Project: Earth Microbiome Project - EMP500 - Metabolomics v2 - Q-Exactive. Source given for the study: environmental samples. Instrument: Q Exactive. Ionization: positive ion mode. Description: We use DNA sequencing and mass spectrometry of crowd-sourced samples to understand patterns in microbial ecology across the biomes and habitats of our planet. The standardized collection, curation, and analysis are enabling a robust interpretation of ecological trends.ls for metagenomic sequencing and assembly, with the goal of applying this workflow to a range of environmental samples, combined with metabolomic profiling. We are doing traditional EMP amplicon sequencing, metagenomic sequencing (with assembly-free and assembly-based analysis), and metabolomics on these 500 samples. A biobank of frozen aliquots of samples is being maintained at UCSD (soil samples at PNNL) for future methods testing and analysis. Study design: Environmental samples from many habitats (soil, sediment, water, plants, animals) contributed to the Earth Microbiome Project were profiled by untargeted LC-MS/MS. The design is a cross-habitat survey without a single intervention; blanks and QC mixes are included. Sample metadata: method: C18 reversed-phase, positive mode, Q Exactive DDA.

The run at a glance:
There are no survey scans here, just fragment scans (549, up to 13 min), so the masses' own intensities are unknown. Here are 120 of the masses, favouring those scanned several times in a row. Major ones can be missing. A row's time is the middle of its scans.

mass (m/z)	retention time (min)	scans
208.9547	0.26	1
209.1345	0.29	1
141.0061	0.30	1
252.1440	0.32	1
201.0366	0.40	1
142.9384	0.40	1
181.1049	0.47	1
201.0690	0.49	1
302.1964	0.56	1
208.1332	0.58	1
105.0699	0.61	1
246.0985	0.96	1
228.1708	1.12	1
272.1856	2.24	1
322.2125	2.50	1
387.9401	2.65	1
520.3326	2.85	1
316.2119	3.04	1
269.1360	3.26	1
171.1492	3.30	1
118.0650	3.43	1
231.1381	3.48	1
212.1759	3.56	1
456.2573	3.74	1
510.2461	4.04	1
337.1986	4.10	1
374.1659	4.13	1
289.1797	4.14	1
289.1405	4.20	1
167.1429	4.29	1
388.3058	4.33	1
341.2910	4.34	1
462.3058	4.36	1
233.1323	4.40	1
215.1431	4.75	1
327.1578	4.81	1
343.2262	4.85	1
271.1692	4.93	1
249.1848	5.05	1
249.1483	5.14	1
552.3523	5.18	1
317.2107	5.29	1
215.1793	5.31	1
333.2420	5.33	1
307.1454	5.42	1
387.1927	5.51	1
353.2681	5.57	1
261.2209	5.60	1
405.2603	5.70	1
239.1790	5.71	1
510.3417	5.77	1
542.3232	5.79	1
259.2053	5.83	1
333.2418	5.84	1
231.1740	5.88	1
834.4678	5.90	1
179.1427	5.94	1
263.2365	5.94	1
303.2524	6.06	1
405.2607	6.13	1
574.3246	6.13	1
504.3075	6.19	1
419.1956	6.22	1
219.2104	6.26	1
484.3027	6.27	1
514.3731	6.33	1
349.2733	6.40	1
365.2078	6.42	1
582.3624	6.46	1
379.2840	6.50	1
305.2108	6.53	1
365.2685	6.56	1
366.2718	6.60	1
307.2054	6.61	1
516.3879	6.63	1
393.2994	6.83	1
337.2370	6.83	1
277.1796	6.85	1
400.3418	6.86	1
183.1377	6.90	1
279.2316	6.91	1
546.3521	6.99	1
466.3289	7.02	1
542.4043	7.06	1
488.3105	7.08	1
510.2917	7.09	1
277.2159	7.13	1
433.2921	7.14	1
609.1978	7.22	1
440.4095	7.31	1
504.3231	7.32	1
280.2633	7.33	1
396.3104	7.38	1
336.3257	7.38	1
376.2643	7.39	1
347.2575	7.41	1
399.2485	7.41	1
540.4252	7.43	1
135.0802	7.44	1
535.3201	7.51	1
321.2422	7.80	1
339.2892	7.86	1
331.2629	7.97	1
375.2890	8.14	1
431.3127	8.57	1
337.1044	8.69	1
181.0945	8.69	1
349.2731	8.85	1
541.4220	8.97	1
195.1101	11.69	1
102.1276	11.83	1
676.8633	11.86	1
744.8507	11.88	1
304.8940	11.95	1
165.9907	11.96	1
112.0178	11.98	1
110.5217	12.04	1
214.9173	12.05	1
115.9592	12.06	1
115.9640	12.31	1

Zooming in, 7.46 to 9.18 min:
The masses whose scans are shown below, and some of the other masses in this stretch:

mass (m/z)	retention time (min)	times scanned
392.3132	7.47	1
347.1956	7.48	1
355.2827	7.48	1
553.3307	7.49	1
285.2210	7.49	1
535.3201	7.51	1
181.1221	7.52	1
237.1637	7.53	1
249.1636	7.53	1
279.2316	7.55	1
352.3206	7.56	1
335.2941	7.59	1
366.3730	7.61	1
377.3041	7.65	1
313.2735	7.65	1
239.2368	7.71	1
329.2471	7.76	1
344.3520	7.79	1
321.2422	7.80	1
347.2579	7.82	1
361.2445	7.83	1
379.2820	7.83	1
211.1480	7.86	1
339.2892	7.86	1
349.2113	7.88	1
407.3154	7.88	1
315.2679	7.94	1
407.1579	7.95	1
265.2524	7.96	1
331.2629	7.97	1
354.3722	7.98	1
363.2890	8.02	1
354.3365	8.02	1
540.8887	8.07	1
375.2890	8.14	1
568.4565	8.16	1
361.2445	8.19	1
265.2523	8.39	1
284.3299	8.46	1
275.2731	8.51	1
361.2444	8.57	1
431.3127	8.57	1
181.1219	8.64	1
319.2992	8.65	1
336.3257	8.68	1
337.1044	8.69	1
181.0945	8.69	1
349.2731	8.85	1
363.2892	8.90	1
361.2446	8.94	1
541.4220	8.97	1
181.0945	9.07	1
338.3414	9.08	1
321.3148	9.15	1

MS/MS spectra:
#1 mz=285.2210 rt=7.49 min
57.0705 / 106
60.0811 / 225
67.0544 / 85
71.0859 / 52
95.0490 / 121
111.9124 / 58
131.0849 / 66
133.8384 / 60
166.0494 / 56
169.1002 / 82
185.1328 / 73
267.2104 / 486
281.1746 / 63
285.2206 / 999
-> Composition C20H29O+; not identified further. (p = 0.96).
Annotated peaks: m/z 285.2206 C20H29O+ (precursor) | m/z 267.2104 C20H27+ (loss of H2O) | m/z 185.1328 C14H17+ | m/z 169.1002 C13H13+ | m/z 131.0849 C10H11+ | m/z 95.0490 C6H7O+ | m/z 71.0859 C5H11+ | m/z 67.0544 C5H7+ | m/z 57.0705 C4H9+

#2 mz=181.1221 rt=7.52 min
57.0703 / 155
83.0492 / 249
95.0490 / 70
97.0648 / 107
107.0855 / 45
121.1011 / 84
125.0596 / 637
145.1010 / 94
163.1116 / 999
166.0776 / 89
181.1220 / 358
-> Composition C11H17O2+; not identified further. (p = 1.00).
Annotated peaks: m/z 181.1220 C11H17O2+ (precursor) | m/z 163.1116 C11H15O+ (loss of H2O) | m/z 145.1010 C11H13+ (loss of 2 H2O) | m/z 125.0596 C7H9O2+ (loss of C4H8) | m/z 121.1011 C9H13+ (loss of C2H4O2) | m/z 107.0855 C8H11+ (loss of C3H6O2) | m/z 97.0648 C6H9O+ (loss of C5H8O) | m/z 95.0490 C6H7O+ (loss of C5H10O) | m/z 83.0492 C5H7O+ (loss of C6H10O) | m/z 57.0703 C4H9+

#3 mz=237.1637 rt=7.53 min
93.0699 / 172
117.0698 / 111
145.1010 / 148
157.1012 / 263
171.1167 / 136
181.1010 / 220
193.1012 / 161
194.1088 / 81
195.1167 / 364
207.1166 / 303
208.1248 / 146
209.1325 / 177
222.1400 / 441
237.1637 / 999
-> Composition C18H21+; not identified further. (p = 1.00).
Annotated peaks: m/z 237.1637 C18H21+ (precursor) | m/z 222.1400 C17H18+• | m/z 209.1325 C16H17+ (loss of C2H4) | m/z 208.1248 C16H16+• | m/z 207.1166 C16H15+ (loss of C2H6) | m/z 195.1167 C15H15+ (loss of C3H6) | m/z 194.1088 C15H14+• | m/z 193.1012 C15H13+ (loss of C3H8) | m/z 181.1010 C14H13+ (loss of C4H8) | m/z 171.1167 C13H15+ (loss of C5H6) | m/z 157.1012 C12H13+ (loss of C6H8) | m/z 145.1010 C11H13+ (loss of C7H8) | m/z 117.0698 C9H9+ | m/z 93.0699 C7H9+

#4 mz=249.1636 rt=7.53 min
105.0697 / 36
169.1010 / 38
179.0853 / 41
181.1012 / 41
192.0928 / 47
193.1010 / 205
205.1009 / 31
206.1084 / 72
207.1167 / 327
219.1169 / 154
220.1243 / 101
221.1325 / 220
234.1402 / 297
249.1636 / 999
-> Composition C19H21+; not identified further. (p = 0.99).
Annotated peaks: m/z 249.1636 C19H21+ (precursor) | m/z 234.1402 C18H18+• | m/z 221.1325 C17H17+ (loss of C2H4) | m/z 220.1243 C17H16+• | m/z 219.1169 C17H15+ (loss of C2H6) | m/z 207.1167 C16H15+ (loss of C3H6) | m/z 206.1084 C16H14+• | m/z 205.1009 C16H13+ (loss of C3H8) | m/z 193.1010 C15H13+ (loss of C4H8) | m/z 192.0928 C15H12+• | m/z 181.1012 C14H13+ (loss of C5H8) | m/z 179.0853 C14H11+ (loss of C5H10) | m/z 169.1010 C13H13+ (loss of C6H8) | m/z 105.0697 C8H9+

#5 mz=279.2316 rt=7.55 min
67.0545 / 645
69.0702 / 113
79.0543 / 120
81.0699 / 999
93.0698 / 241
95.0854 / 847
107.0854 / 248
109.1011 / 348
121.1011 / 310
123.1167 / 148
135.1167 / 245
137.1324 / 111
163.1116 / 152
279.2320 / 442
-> Composition C18H31O2+; not identified further. (p = 1.00). Likely class: Fatty Acyls.
Annotated peaks: m/z 279.2320 C18H31O2+ (precursor) | m/z 163.1116 C11H15O+ | m/z 137.1324 C10H17+ | m/z 135.1167 C10H15+ | m/z 123.1167 C9H15+ | m/z 121.1011 C9H13+ | m/z 109.1011 C8H13+ | m/z 107.0854 C8H11+ | m/z 95.0854 C7H11+ | m/z 93.0698 C7H9+ | m/z 81.0699 C6H9+ | m/z 79.0543 C6H7+ | m/z 69.0702 C5H9+ | m/z 67.0545 C5H7+

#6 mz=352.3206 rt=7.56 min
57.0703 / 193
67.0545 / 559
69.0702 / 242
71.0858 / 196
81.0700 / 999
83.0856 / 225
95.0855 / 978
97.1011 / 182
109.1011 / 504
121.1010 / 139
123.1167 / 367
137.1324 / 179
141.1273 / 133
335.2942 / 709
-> A weak lead: FA 22:3, C22H38O2, [M+NH4]+. (p = 0.51).
Annotated peaks: m/z 335.2942 C22H39O2+ (loss of NH3) | m/z 141.1273 C9H17O+ | m/z 137.1324 C10H17+ | m/z 123.1167 C9H15+ | m/z 121.1010 C9H13+ | m/z 109.1011 C8H13+ | m/z 97.1011 C7H13+ | m/z 95.0855 C7H11+ | m/z 83.0856 C6H11+ | m/z 81.0700 C6H9+ | m/z 71.0858 C5H11+ | m/z 69.0702 C5H9+ | m/z 67.0545 C5H7+ | m/z 57.0703 C4H9+

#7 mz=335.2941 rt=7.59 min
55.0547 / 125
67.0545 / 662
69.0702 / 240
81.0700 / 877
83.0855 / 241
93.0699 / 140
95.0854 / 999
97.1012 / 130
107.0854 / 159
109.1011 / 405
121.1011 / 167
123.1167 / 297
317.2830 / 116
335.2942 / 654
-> Elutes with scan 6, and the two masses fit one molecule, C22H38O2, as [M+NH4]+ there and [M+H]+ here. So this ion is probably C22H39O2+.
Annotated peaks: m/z 335.2942 C22H39O2+ (precursor) | m/z 317.2830 C22H37O+ (loss of H2O) | m/z 123.1167 C9H15+ | m/z 121.1011 C9H13+ | m/z 109.1011 C8H13+ | m/z 107.0854 C8H11+ | m/z 97.1012 C7H13+ | m/z 95.0854 C7H11+ | m/z 93.0699 C7H9+ | m/z 83.0855 C6H11+ | m/z 81.0700 C6H9+ | m/z 69.0702 C5H9+ | m/z 67.0545 C5H7+ | m/z 55.0547 C4H7+

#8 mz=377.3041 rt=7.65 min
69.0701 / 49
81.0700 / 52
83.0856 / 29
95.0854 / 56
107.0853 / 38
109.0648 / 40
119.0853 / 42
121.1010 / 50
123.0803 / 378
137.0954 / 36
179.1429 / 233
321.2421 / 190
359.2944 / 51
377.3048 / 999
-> Composition C24H41O3+; not identified further. (p = 0.99).
Annotated peaks: m/z 377.3048 C24H41O3+ (precursor) | m/z 359.2944 C24H39O2+ (loss of H2O) | m/z 321.2421 C20H33O3+ (loss of C4H8) | m/z 179.1429 C12H19O+ | m/z 137.0954 C9H13O+ | m/z 123.0803 C8H11O+ | m/z 121.1010 C9H13+ | m/z 119.0853 C9H11+ | m/z 109.0648 C7H9O+ | m/z 107.0853 C8H11+ | m/z 95.0854 C7H11+ | m/z 83.0856 C6H11+ | m/z 81.0700 C6H9+ | m/z 69.0701 C5H9+
Candidates for C24H40O3 [M+H]+, with the chance of each: CCCCCc1oc(C=CCCCCCCCCCCC(=O)O)c(C)c1C (in silico) (0.17) | other (0.83)

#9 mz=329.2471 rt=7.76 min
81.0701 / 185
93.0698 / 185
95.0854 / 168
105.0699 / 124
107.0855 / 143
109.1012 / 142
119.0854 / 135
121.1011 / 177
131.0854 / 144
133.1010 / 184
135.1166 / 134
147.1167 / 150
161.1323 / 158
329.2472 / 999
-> Composition C22H33O2+; not identified further. (p = 1.00). Likely class: Fatty Acyls.
Annotated peaks: m/z 329.2472 C22H33O2+ (precursor) | m/z 161.1323 C12H17+ | m/z 147.1167 C11H15+ | m/z 135.1166 C10H15+ | m/z 133.1010 C10H13+ | m/z 131.0854 C10H11+ | m/z 121.1011 C9H13+ | m/z 119.0854 C9H11+ | m/z 109.1012 C8H13+ | m/z 107.0855 C8H11+ | m/z 105.0699 C8H9+ | m/z 95.0854 C7H11+ | m/z 93.0698 C7H9+ | m/z 81.0701 C6H9+

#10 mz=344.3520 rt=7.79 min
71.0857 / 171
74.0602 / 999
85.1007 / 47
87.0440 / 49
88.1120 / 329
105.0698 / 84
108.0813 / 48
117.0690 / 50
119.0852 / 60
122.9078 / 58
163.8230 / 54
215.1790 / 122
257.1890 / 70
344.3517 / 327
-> Ion C21H46NO2+, likely [M+H]+ of C21H45NO2; structure open. (p = 0.93).
Annotated peaks: m/z 344.3517 C21H46NO2+ (precursor) | m/z 88.1120 C5H14N+ | m/z 87.0440 C4H7O2+ | m/z 85.1007 C6H13+ | m/z 74.0602 C3H8NO+ | m/z 71.0857 C5H11+

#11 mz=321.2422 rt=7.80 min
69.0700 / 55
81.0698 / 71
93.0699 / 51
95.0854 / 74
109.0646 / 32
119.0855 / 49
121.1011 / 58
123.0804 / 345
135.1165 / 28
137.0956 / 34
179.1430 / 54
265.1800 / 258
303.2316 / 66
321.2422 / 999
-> Composition C20H33O3+; not identified further. (p = 1.00).
Annotated peaks: m/z 321.2422 C20H33O3+ (precursor) | m/z 303.2316 C20H31O2+ (loss of H2O) | m/z 265.1800 C16H25O3+ (loss of C4H8) | m/z 179.1430 C12H19O+ | m/z 137.0956 C9H13O+ | m/z 135.1165 C10H15+ | m/z 123.0804 C8H11O+ | m/z 121.1011 C9H13+ | m/z 119.0855 C9H11+ | m/z 109.0646 C7H9O+ | m/z 95.0854 C7H11+ | m/z 93.0699 C7H9+ | m/z 81.0698 C6H9+ | m/z 69.0700 C5H9+

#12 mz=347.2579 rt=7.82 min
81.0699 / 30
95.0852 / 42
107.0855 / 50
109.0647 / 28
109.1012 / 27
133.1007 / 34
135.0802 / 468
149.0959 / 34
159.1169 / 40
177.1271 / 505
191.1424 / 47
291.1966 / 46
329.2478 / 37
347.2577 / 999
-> Composition C22H35O3+; not identified further. (p = 0.99).
Annotated peaks: m/z 347.2577 C22H35O3+ (precursor) | m/z 329.2478 C22H33O2+ (loss of H2O) | m/z 191.1424 C13H19O+ | m/z 177.1271 C12H17O+ | m/z 159.1169 C12H15+ | m/z 149.0959 C10H13O+ | m/z 135.0802 C9H11O+ | m/z 133.1007 C10H13+ | m/z 109.1012 C8H13+ | m/z 109.0647 C7H9O+ | m/z 107.0855 C8H11+ | m/z 95.0852 C7H11+ | m/z 81.0699 C6H9+

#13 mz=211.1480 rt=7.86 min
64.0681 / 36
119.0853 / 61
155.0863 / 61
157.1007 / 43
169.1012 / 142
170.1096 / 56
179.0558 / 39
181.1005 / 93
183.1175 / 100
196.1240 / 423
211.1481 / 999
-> Composition C16H19+; not identified further. (p = 1.00).
Annotated peaks: m/z 211.1481 C16H19+ (precursor) | m/z 196.1240 C15H16+• | m/z 183.1175 C14H15+ (loss of C2H4) | m/z 181.1005 C14H13+ (loss of C2H6) | m/z 170.1096 C13H14+• | m/z 169.1012 C13H13+ (loss of C3H6) | m/z 157.1007 C12H13+ (loss of C4H6) | m/z 155.0863 C12H11+ (loss of C4H8) | m/z 119.0853 C9H11+ (loss of C7H8)

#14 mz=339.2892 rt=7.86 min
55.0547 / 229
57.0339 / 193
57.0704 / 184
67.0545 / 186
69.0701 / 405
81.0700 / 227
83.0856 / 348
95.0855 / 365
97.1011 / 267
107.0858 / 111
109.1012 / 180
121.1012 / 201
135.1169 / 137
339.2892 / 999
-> Ion C21H39O3+, likely [M+H-H2O]+ of C21H40O4; structure open. (p = 0.98). Likely class: Glycerolipids.
Annotated peaks: m/z 339.2892 C21H39O3+ (precursor) | m/z 135.1169 C10H15+ | m/z 121.1012 C9H13+ | m/z 109.1012 C8H13+ | m/z 107.0858 C8H11+ | m/z 97.1011 C7H13+ | m/z 95.0855 C7H11+ | m/z 83.0856 C6H11+ | m/z 81.0700 C6H9+ | m/z 69.0701 C5H9+ | m/z 67.0545 C5H7+ | m/z 57.0704 C4H9+ | m/z 57.0339 C3H5O+ | m/z 55.0547 C4H7+

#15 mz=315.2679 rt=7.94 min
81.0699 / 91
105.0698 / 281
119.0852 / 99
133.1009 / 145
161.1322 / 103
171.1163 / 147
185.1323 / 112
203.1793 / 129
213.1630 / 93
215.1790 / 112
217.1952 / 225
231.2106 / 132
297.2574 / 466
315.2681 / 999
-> Composition C22H35O+; not identified further. (p = 1.00).
Annotated peaks: m/z 315.2681 C22H35O+ (precursor) | m/z 297.2574 C22H33+ (loss of H2O) | m/z 231.2106 C17H27+ (loss of C5H8O) | m/z 217.1952 C16H25+ (loss of C6H10O) | m/z 215.1790 C16H23+ | m/z 213.1630 C16H21+ | m/z 203.1793 C15H23+ | m/z 185.1323 C14H17+ | m/z 171.1163 C13H15+ | m/z 161.1322 C12H17+ | m/z 133.1009 C10H13+ | m/z 119.0852 C9H11+ | m/z 105.0698 C8H9+ | m/z 81.0699 C6H9+

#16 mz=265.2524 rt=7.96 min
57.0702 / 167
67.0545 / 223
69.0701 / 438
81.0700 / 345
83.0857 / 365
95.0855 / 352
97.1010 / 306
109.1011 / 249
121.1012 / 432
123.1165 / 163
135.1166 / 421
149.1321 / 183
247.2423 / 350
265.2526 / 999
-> Lipid FA 18:1 (C18H34O2, [M+H-H2O]+), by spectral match. The chain is known only by its carbons and double bonds. Class: fatty acid.
Annotated peaks: m/z 265.2526 C18H33O+ (precursor) | m/z 247.2423 C18H31+ (loss of H2O) | m/z 149.1321 C11H17+ | m/z 135.1166 C10H15+ | m/z 123.1165 C9H15+ | m/z 121.1012 C9H13+ | m/z 109.1011 C8H13+ | m/z 97.1010 C7H13+ | m/z 95.0855 C7H11+ | m/z 83.0857 C6H11+ | m/z 81.0700 C6H9+ | m/z 69.0701 C5H9+ | m/z 67.0545 C5H7+ | m/z 57.0702 C4H9+

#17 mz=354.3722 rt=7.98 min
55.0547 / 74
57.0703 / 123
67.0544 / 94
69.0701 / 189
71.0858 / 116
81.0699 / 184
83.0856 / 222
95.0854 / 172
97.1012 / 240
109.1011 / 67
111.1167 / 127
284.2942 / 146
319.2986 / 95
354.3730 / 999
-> C23H48NO+ fits the precursor's mass; [M+H]+ of C23H47NO. Structure not assigned.
Annotated peaks: m/z 354.3730 C23H48NO+ (precursor) | m/z 284.2942 C18H38NO+ (loss of C5H10) | m/z 111.1167 C8H15+ | m/z 109.1011 C8H13+ | m/z 97.1012 C7H13+ | m/z 95.0854 C7H11+ | m/z 83.0856 C6H11+ | m/z 81.0699 C6H9+ | m/z 71.0858 C5H11+ | m/z 69.0701 C5H9+ | m/z 67.0544 C5H7+ | m/z 57.0703 C4H9+ | m/z 55.0547 C4H7+

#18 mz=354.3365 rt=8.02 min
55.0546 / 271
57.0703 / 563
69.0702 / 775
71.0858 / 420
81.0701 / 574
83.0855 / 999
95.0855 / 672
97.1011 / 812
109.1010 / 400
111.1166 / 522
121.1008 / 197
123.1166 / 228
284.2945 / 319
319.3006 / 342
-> Composition C22H44NO2+; not identified further. (p = 1.00).
Annotated peaks: m/z 284.2945 C18H38NO+ (loss of C4H6O) | m/z 123.1166 C9H15+ | m/z 121.1008 C9H13+ | m/z 111.1166 C8H15+ | m/z 109.1010 C8H13+ | m/z 97.1011 C7H13+ | m/z 95.0855 C7H11+ | m/z 83.0855 C6H11+ | m/z 81.0701 C6H9+ | m/z 71.0858 C5H11+ | m/z 69.0702 C5H9+ | m/z 57.0703 C4H9+ | m/z 55.0546 C4H7+

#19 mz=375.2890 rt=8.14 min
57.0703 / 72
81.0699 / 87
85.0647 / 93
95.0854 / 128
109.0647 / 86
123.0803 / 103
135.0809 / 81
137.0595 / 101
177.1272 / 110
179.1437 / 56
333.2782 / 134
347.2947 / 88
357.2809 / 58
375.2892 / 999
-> Composition C24H39O3+; not identified further. (p = 0.91).
Annotated peaks: m/z 375.2892 C24H39O3+ (precursor) | m/z 347.2947 C23H39O2+ (loss of CO) | m/z 333.2782 C22H37O2+ (loss of C2H2O) | m/z 179.1437 C12H19O+ | m/z 177.1272 C12H17O+ | m/z 137.0595 C8H9O2+ | m/z 135.0809 C9H11O+ | m/z 123.0803 C8H11O+ | m/z 109.0647 C7H9O+ | m/z 95.0854 C7H11+ | m/z 85.0647 C5H9O+ | m/z 81.0699 C6H9+ | m/z 57.0703 C4H9+

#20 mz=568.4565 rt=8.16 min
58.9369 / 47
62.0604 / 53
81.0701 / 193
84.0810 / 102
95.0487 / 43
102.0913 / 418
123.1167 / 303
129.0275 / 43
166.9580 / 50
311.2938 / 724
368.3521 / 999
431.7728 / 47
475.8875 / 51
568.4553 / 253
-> Composition C33H62NO6+; not identified further. (p = 0.99). Likely class: Fatty Acyls.
Annotated peaks: m/z 568.4553 C33H62NO6+ (precursor) | m/z 368.3521 C23H46NO2+ | m/z 311.2938 C20H39O2+ | m/z 123.1167 C9H15+ | m/z 102.0913 C5H12NO+ | m/z 95.0487 C6H7O+ | m/z 84.0810 C5H10N+ | m/z 81.0701 C6H9+ | m/z 62.0604 C2H8NO+

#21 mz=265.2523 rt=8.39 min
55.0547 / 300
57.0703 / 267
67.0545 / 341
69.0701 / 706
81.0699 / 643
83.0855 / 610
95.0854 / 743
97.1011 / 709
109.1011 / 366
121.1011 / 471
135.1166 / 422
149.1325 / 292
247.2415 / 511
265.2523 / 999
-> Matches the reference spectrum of FA 18:1: C18H34O2, ion [M+H-H2O]+. Double-bond position and branching are not determined. Belongs to fatty acid.
Annotated peaks: m/z 265.2523 C18H33O+ (precursor) | m/z 247.2415 C18H31+ (loss of H2O) | m/z 149.1325 C11H17+ | m/z 135.1166 C10H15+ | m/z 121.1011 C9H13+ | m/z 109.1011 C8H13+ | m/z 97.1011 C7H13+ | m/z 95.0854 C7H11+ | m/z 83.0855 C6H11+ | m/z 81.0699 C6H9+ | m/z 69.0701 C5H9+ | m/z 67.0545 C5H7+ | m/z 57.0703 C4H9+ | m/z 55.0547 C4H7+

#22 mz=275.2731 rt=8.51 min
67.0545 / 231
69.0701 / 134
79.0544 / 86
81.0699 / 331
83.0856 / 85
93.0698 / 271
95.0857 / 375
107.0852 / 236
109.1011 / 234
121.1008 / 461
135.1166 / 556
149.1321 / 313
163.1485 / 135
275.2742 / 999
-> Composition C20H35+; not identified further. (p = 1.00).
Annotated peaks: m/z 275.2742 C20H35+ (precursor) | m/z 163.1485 C12H19+ | m/z 149.1321 C11H17+ | m/z 135.1166 C10H15+ | m/z 121.1008 C9H13+ | m/z 109.1011 C8H13+ | m/z 107.0852 C8H11+ | m/z 95.0857 C7H11+ | m/z 93.0698 C7H9+ | m/z 83.0856 C6H11+ | m/z 81.0699 C6H9+ | m/z 79.0544 C6H7+ | m/z 69.0701 C5H9+ | m/z 67.0545 C5H7+

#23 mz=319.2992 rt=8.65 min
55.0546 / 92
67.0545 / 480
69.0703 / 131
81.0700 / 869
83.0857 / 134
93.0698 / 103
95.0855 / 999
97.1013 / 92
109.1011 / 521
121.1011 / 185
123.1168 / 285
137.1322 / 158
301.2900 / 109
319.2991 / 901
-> Composition C22H39O+; not identified further. (p = 1.00). Likely class: Fatty Acyls.
Annotated peaks: m/z 319.2991 C22H39O+ (precursor) | m/z 137.1322 C10H17+ | m/z 123.1168 C9H15+ | m/z 121.1011 C9H13+ | m/z 109.1011 C8H13+ | m/z 97.1013 C7H13+ | m/z 95.0855 C7H11+ | m/z 93.0698 C7H9+ | m/z 83.0857 C6H11+ | m/z 81.0700 C6H9+ | m/z 69.0703 C5H9+ | m/z 67.0545 C5H7+ | m/z 55.0546 C4H7+

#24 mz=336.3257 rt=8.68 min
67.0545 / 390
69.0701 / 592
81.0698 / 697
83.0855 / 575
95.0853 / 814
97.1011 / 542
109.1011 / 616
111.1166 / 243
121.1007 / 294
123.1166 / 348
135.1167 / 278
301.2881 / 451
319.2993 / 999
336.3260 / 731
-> Ion C22H42NO+, likely [M+H]+ of C22H41NO; structure open. (p = 0.93).
Annotated peaks: m/z 336.3260 C22H42NO+ (precursor) | m/z 319.2993 C22H39O+ (loss of NH3) | m/z 301.2881 C22H37+ (loss of H2O + NH3) | m/z 135.1167 C10H15+ | m/z 123.1166 C9H15+ | m/z 121.1007 C9H13+ | m/z 111.1166 C8H15+ | m/z 109.1011 C8H13+ | m/z 97.1011 C7H13+ | m/z 95.0853 C7H11+ | m/z 83.0855 C6H11+ | m/z 81.0698 C6H9+ | m/z 69.0701 C5H9+ | m/z 67.0545 C5H7+

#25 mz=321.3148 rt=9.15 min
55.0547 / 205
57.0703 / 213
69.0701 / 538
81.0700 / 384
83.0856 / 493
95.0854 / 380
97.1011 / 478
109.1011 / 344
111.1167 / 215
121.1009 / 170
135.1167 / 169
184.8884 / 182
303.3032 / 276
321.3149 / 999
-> Composition C22H41O+; not identified further. (p = 1.00). Likely class: Fatty Acyls.
Annotated peaks: m/z 321.3149 C22H41O+ (precursor) | m/z 135.1167 C10H15+ | m/z 121.1009 C9H13+ | m/z 111.1167 C8H15+ | m/z 109.1011 C8H13+ | m/z 97.1011 C7H13+ | m/z 95.0854 C7H11+ | m/z 83.0856 C6H11+ | m/z 81.0700 C6H9+ | m/z 69.0701 C5H9+ | m/z 57.0703 C4H9+ | m/z 55.0547 C4H7+

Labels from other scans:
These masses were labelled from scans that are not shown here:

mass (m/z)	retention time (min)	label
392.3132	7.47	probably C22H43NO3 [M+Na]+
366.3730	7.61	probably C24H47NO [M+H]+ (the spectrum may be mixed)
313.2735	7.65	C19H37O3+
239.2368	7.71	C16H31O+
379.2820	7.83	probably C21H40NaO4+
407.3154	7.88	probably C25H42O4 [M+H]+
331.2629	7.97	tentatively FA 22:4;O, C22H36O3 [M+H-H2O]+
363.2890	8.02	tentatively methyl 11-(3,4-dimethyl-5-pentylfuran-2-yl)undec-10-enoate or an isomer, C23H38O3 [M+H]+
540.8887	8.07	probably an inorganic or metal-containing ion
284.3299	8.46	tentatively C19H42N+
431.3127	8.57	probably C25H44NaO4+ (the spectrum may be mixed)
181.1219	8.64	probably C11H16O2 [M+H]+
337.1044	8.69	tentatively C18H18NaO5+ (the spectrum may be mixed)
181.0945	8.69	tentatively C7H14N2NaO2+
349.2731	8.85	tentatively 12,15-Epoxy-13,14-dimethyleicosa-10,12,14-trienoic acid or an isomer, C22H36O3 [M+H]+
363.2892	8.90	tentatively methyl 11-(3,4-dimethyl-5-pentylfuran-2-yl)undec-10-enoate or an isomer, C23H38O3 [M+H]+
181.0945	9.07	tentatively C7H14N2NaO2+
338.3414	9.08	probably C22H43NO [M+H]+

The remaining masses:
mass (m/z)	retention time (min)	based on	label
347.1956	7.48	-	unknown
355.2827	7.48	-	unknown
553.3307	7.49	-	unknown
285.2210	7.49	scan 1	C20H29O+
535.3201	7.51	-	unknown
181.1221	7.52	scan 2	C11H17O2+
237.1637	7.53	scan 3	C18H21+
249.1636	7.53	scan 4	C19H21+
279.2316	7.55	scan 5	C18H31O2+
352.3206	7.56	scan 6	tentatively FA 22:3, C22H38O2 [M+NH4]+
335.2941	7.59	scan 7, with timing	probably [M+H]+ of the molecule that gives 352.3206 (tentatively FA 22:3)
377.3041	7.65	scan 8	C24H41O3+
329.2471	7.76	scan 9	C22H33O2+
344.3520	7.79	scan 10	probably C21H45NO2 [M+H]+
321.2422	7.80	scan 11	C20H33O3+
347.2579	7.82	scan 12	C22H35O3+
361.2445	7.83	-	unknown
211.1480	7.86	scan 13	C16H19+
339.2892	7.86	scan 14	probably C21H40O4 [M+H-H2O]+
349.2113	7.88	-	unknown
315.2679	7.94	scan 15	C22H35O+
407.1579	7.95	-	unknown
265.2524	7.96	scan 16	putatively FA 18:1, C18H34O2 [M+H-H2O]+
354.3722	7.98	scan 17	probably C23H47NO [M+H]+
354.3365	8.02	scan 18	C22H44NO2+
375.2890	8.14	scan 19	C24H39O3+
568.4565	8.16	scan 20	C33H62NO6+
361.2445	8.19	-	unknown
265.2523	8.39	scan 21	putatively FA 18:1, C18H34O2 [M+H-H2O]+
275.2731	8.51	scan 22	C20H35+
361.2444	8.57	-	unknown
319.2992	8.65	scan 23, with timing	probably [M+H-NH3]+ of the molecule that gives 336.3257 (C22H41NO)
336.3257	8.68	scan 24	probably C22H41NO [M+H]+
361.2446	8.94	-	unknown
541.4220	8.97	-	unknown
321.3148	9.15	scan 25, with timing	probably [M+H-NH3]+ of the molecule that gives 338.3414 (C22H43NO)

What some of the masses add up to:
- At 7.56 min, 2 masses probably come from one molecule, tentatively FA 22:3 (C22H38O2): 352.3206 [M+NH4]+ and 335.2941 [M+H]+.
- At 8.68 min, 2 masses probably come from one molecule, C22H41NO: 336.3257 [M+H]+ and 319.2992 [M+H-NH3]+.
- At 9.08 min, 2 masses probably come from one molecule, C22H43NO: 338.3414 [M+H]+ and 321.3148 [M+H-NH3]+.